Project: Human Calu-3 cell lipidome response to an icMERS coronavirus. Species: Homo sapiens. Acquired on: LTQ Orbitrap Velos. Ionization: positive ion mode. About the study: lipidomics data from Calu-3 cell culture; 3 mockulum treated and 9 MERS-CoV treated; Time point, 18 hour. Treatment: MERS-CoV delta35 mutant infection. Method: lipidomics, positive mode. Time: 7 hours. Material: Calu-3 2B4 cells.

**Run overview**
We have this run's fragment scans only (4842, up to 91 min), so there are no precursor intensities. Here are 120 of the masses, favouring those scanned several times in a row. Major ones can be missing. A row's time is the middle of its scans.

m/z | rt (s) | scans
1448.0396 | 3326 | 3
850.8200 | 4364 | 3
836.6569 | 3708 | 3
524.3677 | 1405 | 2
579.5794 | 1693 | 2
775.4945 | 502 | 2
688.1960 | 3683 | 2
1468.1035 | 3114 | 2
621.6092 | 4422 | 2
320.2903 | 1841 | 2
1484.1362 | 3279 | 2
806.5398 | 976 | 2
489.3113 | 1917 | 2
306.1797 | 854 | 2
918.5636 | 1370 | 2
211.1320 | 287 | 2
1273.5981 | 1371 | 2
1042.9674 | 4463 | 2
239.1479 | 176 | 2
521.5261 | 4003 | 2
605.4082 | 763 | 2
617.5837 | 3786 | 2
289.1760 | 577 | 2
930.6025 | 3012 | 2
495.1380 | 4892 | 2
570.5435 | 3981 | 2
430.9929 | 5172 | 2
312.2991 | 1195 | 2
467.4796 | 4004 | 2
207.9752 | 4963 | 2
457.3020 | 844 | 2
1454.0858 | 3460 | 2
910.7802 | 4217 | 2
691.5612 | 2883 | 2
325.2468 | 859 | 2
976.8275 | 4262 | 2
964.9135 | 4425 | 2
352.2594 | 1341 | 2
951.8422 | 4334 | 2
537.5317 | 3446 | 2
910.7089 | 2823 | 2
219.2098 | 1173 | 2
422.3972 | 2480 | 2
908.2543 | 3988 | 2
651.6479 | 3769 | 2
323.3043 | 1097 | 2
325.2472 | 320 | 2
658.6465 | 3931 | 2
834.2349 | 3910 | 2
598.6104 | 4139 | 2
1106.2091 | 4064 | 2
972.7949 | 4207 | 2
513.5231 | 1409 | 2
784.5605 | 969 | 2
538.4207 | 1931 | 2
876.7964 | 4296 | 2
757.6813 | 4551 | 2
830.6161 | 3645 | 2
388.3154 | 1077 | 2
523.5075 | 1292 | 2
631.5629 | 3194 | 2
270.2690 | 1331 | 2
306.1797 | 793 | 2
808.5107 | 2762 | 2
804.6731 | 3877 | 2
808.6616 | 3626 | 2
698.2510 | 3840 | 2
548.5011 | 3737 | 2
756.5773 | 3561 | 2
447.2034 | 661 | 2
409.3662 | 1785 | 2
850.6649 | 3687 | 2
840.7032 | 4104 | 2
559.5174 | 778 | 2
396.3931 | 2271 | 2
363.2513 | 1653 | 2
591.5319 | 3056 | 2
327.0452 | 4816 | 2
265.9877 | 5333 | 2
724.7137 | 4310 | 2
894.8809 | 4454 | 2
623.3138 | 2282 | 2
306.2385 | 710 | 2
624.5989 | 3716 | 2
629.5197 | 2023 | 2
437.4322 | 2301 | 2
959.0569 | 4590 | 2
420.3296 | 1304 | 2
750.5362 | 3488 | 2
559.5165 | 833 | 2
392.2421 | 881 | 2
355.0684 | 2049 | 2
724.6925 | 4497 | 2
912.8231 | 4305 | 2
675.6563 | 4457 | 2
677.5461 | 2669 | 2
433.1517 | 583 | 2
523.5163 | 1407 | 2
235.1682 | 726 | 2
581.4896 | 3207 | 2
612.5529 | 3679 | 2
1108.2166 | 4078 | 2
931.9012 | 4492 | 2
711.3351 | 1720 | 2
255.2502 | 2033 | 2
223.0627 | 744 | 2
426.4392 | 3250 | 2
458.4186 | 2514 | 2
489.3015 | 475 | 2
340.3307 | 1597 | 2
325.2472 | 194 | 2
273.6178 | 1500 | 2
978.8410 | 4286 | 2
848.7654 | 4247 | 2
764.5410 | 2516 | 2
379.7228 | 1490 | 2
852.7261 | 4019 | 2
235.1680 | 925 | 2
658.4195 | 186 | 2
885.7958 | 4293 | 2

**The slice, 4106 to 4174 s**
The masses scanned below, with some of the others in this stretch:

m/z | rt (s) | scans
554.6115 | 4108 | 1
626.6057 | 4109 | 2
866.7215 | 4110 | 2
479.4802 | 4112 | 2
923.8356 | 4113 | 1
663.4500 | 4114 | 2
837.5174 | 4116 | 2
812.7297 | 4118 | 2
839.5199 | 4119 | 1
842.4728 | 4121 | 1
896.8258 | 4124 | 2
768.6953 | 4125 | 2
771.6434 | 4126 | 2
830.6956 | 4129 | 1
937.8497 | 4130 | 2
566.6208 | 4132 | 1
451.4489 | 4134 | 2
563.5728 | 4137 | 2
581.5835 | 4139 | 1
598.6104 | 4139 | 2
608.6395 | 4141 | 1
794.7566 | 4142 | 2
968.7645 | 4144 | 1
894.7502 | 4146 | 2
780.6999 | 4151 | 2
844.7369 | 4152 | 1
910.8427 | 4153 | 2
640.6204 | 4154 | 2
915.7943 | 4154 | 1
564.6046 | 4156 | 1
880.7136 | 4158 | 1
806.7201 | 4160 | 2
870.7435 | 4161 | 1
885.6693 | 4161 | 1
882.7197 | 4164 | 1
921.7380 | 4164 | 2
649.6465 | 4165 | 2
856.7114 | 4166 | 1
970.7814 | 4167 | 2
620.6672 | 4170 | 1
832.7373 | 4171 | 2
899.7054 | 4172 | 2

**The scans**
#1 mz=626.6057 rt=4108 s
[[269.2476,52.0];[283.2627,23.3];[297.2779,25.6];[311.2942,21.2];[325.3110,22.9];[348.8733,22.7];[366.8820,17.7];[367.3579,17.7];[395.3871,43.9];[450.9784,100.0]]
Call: Best ion formula, uncertain: C39H80NO4+. (p = 0.57).
Assigned peaks: 269.2476: C17H33O2+; 283.2627: C18H35O2+; 297.2779: C19H37O2+; 311.2942: C20H39O2+; 325.3110: C21H41O2+; 367.3579: C24H47O2+; 395.3871: C26H51O2+

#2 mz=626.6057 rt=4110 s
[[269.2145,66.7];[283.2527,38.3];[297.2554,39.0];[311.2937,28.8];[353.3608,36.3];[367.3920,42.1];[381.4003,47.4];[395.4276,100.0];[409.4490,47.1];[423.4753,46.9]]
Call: Best ion formula, uncertain: C39H80NO4+.

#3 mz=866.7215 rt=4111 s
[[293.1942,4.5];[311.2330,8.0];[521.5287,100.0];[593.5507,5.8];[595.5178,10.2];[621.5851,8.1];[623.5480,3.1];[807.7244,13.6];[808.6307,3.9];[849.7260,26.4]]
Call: Likely formula C55H92O6 ([M+NH4]+, ion C55H96NO6+). (p = 0.92). Likely class: Glycerolipids. A better scan would help confirm this.
Assigned peaks: 293.1942: C14H29O6+; 521.5287: C35H69O2+; 593.5507: C38H73O4+; 807.7244: C54H95O4+

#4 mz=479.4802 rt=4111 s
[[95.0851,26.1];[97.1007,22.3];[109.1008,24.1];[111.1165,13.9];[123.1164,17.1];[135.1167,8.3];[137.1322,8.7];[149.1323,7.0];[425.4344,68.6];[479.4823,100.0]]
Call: Best ion formula, uncertain: C32H63O2+. (p = 0.58).
Assigned peaks: 95.0851: C7H11+; 97.1007: C7H13+; 109.1008: C8H13+; 111.1165: C8H15+; 123.1164: C9H15+; 135.1167: C10H15+; 137.1322: C10H17+; 149.1323: C11H17+; 425.4344: C28H57O2+; 479.4823: C32H63O2+ precursor

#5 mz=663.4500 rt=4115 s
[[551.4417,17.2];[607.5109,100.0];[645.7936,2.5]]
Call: The ion is C42H64O4P+. A better scan would help confirm this. Much of the strong signal is not assigned to this ion.

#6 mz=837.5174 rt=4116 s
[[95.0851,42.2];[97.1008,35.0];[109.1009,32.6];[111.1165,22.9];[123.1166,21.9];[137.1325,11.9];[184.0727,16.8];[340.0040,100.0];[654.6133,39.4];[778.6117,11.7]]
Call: Fragments with one fitting formula: 137.1325 C10H17+, 123.1166 C9H15+, 111.1165 C8H15+, 109.1009 C8H13+, 97.1008 C7H13+, 95.0851 C7H11+.

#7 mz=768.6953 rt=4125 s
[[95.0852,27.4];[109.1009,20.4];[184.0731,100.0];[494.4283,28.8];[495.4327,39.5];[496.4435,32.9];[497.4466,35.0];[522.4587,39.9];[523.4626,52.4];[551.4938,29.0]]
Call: Fragments with one fitting formula: 109.1009 C8H13+, 95.0852 C7H11+.

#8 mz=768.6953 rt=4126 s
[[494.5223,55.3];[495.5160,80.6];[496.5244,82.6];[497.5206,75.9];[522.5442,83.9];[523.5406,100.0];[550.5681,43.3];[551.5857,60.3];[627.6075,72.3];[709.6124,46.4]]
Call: Best ion formula, uncertain: C47H92NO6+. What was isolated is the M+2 isotope of that ion.

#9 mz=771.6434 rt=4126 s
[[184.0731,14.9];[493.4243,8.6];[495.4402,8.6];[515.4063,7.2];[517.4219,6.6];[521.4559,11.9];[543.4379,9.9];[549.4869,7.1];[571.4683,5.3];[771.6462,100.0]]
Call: No annotation.

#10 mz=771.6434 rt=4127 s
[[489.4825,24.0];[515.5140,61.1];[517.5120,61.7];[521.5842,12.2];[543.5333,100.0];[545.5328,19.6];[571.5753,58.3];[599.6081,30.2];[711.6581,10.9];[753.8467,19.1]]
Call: The ion is C47H88NaO6+. A better scan would help confirm this.

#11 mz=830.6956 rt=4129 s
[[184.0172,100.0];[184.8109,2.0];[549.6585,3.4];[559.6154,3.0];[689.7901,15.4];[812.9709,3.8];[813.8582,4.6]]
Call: Best ion formula, uncertain: C48H97NO7P+. A better scan would help confirm this.

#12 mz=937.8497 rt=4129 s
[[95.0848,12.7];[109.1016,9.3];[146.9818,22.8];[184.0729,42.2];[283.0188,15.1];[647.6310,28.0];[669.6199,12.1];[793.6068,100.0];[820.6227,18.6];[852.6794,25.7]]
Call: Fragments with one fitting formula: 109.1016 C8H13+, 95.0848 C7H11+.

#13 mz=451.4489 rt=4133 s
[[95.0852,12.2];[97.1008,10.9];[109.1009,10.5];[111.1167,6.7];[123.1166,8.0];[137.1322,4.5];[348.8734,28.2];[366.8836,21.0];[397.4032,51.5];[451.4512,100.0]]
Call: Best ion formula, uncertain: C30H59O2+. A better scan would help confirm this. (p = 0.83).
Assigned peaks: 95.0852: C7H11+; 97.1008: C7H13+; 109.1009: C8H13+; 111.1167: C8H15+; 123.1166: C9H15+; 137.1322: C10H17+; 397.4032: C26H53O2+; 451.4512: C30H59O2+ precursor
Chance of each structure for C30H58O2 [M+H]+: Cetyl myristoleate, CCCCC=CCCCCCCCC(=O)OCCCCCCCCCCCCCCCC: 5%; decyl icos-5-enoate, CCCCCCCCCCCCCCC=CCCCC(=O)OCCCCCCCCCC: 4%; Lauryl oleate, CCCCCCCCC=CCCCCCCCC(=O)OCCCCCCCCCCCC: 3%; something else: 88%

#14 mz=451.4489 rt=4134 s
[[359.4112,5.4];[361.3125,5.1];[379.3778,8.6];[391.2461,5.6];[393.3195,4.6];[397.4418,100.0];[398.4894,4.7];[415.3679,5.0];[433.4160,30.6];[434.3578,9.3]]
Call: Best ion formula, uncertain: C30H59O2+. (p = 0.84).
Assigned peaks: 397.4418: C27H57O+
Chance of each structure for C30H58O2 [M+H]+: Cetyl myristoleate, CCCCC=CCCCCCCCC(=O)OCCCCCCCCCCCCCCCC: 7%; decyl icos-5-enoate, CCCCCCCCCCCCCCC=CCCCC(=O)OCCCCCCCCCC: 5%; Lauryl oleate, CCCCCCCCC=CCCCCCCCC(=O)OCCCCCCCCCCCC: 4%; something else: 84%

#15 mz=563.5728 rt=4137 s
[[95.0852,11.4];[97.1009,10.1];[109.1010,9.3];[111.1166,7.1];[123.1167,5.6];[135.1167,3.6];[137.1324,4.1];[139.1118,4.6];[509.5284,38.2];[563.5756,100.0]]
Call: Best ion formula, uncertain: C38H75O2+. A better scan would help confirm this. (p = 0.73).
Assigned peaks: 95.0852: C7H11+; 97.1009: C7H13+; 109.1010: C8H13+; 111.1166: C8H15+; 123.1167: C9H15+; 135.1167: C10H15+; 137.1324: C10H17+; 139.1118: C9H15O+; 509.5284: C34H69O2+; 563.5756: C38H75O2+ precursor

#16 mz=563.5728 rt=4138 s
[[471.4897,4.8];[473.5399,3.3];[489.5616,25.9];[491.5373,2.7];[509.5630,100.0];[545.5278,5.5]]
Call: Best ion formula, uncertain: C38H75O2+. A better scan would help confirm this. (p = 0.76).
Assigned peaks: 509.5630: C35H73O+

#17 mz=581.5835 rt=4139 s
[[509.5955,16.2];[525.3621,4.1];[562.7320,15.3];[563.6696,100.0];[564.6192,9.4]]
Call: Likely inorganic or metal-containing ion. (p = 0.65)

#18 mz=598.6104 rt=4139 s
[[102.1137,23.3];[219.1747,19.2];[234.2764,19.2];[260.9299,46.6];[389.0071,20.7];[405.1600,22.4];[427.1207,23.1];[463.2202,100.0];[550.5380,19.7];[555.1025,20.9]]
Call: Best ion formula, uncertain: C38H80NO3+. A better scan would help confirm this.

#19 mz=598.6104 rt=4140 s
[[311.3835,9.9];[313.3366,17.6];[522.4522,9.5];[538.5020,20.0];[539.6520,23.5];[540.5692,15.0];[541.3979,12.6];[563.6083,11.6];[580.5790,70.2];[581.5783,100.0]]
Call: Best ion formula, uncertain: C38H80NO3+. A better scan would help confirm this.

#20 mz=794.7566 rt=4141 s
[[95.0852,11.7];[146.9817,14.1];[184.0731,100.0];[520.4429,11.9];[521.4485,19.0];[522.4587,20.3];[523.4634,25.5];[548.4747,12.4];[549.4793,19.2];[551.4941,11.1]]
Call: Fragments with one fitting formula: 95.0852 C7H11+.

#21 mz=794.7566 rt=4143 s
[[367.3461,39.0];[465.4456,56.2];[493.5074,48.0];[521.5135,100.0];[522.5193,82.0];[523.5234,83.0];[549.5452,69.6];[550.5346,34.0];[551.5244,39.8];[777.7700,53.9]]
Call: Best ion formula, uncertain: C50H100NO5+.

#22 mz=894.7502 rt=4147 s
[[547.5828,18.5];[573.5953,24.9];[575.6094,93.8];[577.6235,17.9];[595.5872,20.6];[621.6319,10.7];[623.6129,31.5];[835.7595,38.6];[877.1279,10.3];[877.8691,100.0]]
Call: Best ion formula, uncertain: C57H100NO6+. (p = 0.80). Likely class: Glycerolipids.
Assigned peaks: 547.5828: C38H75O+; 573.5953: C40H77O+; 575.6094: C40H79O+; 621.6319: C45H81+; 623.6129: C44H79O+

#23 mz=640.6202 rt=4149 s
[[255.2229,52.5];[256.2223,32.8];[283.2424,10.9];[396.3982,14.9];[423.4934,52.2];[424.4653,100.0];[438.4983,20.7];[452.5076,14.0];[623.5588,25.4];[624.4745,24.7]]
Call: Best ion formula, uncertain: C40H82NO4+.

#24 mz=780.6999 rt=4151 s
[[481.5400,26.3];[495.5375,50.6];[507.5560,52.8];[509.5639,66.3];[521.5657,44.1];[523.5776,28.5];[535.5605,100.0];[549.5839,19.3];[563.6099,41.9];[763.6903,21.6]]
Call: The ion is C48H94NO6+. A better scan would help confirm this.

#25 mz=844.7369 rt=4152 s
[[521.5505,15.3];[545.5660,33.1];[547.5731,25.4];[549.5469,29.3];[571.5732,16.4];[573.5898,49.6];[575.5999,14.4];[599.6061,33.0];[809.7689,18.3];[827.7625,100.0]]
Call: Best ion formula, uncertain: C53H98NO6+. A better scan would help confirm this.

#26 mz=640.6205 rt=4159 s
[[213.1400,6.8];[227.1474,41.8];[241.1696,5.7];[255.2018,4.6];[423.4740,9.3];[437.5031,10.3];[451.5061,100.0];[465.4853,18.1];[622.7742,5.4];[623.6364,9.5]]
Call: Best ion formula, uncertain: C40H82NO4+. A better scan would help confirm this.

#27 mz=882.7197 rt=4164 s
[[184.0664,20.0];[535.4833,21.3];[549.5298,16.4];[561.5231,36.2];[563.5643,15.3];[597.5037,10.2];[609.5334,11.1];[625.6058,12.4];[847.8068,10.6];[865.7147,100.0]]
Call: Best ion formula, uncertain: C52H99NO7P+. What was isolated is the M+2 isotope of that ion.

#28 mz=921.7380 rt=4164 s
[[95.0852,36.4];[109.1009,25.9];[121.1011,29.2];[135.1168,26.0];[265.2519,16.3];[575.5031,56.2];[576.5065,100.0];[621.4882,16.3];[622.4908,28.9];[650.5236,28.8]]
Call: Best ion formula, uncertain: C54H102N2O7P+. This ion alone may not settle the call. (p = 0.51).
Assigned peaks: 95.0852: C7H11+; 109.1009: C8H13+; 121.1011: C9H13+; 135.1168: C10H15+; 265.2519: C18H33O+; 621.4882: C37H68NO4P+•

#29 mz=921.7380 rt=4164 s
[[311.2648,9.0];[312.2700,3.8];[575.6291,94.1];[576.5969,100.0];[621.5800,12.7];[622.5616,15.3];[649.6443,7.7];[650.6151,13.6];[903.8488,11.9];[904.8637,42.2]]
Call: Best ion formula, uncertain: C54H102N2O7P+. This ion alone may not settle the call.

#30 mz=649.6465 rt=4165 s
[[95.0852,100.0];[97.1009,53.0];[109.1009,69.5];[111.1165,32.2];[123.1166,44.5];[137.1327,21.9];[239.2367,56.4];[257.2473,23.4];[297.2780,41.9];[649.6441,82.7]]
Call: Candidate ion formulas, none certain: C43H85O3+, score 0.88. Top candidate: [M+H]+ of C43H84O3. If C43H85O3+: fragments: 297.2780 C19H37O2+, 257.2473 C16H33O2+, 239.2367 C16H31O+, 137.1327 C10H17+, 123.1166 C9H15+, 111.1165 C8H15+, 109.1009 C8H13+, 97.1009 C7H13+, 95.0852 C7H11+.

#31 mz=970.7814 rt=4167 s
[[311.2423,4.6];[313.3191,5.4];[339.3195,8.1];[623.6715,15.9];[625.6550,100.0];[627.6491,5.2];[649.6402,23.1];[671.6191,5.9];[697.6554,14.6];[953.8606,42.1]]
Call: Best ion formula, uncertain: C63H104NO6+. A better scan would help confirm this.

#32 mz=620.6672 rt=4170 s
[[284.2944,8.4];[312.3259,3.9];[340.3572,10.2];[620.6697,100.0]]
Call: Best ion formula, uncertain: C42H86NO+. (p = 0.67).
Assigned peaks: 284.2944: C18H38NO+; 312.3259: C20H42NO+; 340.3572: C22H46NO+; 620.6697: C42H86NO+ precursor

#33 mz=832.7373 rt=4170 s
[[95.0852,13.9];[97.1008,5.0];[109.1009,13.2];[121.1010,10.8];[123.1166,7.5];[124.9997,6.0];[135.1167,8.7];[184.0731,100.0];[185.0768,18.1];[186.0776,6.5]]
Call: Fragments with one fitting formula: 135.1167 C10H15+, 123.1166 C9H15+, 121.1010 C9H13+, 109.1009 C8H13+, 95.0852 C7H11+.

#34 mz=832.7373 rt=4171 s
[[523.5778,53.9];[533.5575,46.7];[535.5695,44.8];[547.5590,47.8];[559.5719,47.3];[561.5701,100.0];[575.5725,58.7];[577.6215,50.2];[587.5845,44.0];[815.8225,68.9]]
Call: Best ion formula, uncertain: C52H98NO6+. A better scan would help confirm this.

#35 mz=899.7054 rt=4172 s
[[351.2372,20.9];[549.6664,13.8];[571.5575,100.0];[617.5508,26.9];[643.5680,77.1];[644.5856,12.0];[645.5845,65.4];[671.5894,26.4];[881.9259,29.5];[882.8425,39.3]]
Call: The ion is C57H96NaO6+. A better scan would help confirm this.

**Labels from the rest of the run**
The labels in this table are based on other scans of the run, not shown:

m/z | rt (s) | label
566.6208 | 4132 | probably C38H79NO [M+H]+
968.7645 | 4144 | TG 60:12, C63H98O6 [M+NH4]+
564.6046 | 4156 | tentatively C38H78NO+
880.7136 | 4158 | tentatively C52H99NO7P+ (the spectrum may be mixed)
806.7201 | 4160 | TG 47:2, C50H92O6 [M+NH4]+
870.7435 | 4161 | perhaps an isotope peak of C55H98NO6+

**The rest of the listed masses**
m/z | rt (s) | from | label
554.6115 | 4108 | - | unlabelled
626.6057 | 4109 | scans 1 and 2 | tentatively C39H80NO4+
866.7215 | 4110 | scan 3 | probably C55H92O6 [M+NH4]+
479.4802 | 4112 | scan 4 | tentatively C32H63O2+
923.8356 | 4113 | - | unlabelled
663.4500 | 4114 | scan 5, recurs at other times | probably C42H64O4P+ (the spectrum may be mixed) (perhaps background, or a peak's tail)
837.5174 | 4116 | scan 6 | unlabelled
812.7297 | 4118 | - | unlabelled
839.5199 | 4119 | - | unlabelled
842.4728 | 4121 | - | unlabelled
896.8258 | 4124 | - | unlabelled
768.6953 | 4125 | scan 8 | perhaps an isotope peak of C47H92NO6+
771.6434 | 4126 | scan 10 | probably C47H88NaO6+
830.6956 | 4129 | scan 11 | tentatively C48H97NO7P+
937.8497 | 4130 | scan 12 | unlabelled
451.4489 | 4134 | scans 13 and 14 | tentatively C30H59O2+
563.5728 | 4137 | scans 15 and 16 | tentatively C38H75O2+
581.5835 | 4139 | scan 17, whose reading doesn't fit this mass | unlabelled
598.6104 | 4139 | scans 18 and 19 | tentatively C38H80NO3+
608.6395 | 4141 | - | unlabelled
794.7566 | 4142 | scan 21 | tentatively C50H100NO5+
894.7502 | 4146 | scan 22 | tentatively C57H100NO6+
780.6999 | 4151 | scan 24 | probably C48H94NO6+
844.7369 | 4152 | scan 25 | tentatively C53H98NO6+
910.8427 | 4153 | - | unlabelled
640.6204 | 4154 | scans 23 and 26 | tentatively C40H82NO4+
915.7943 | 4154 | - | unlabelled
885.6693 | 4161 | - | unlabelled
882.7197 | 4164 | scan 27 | perhaps an isotope peak of C52H99NO7P+
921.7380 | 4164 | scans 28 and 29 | tentatively C54H102N2O7P+
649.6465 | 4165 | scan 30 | unlabelled
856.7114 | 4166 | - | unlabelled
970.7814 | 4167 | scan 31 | tentatively C63H104NO6+
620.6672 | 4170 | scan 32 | tentatively C42H86NO+
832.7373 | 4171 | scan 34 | tentatively C52H98NO6+
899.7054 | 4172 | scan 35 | probably C57H96NaO6+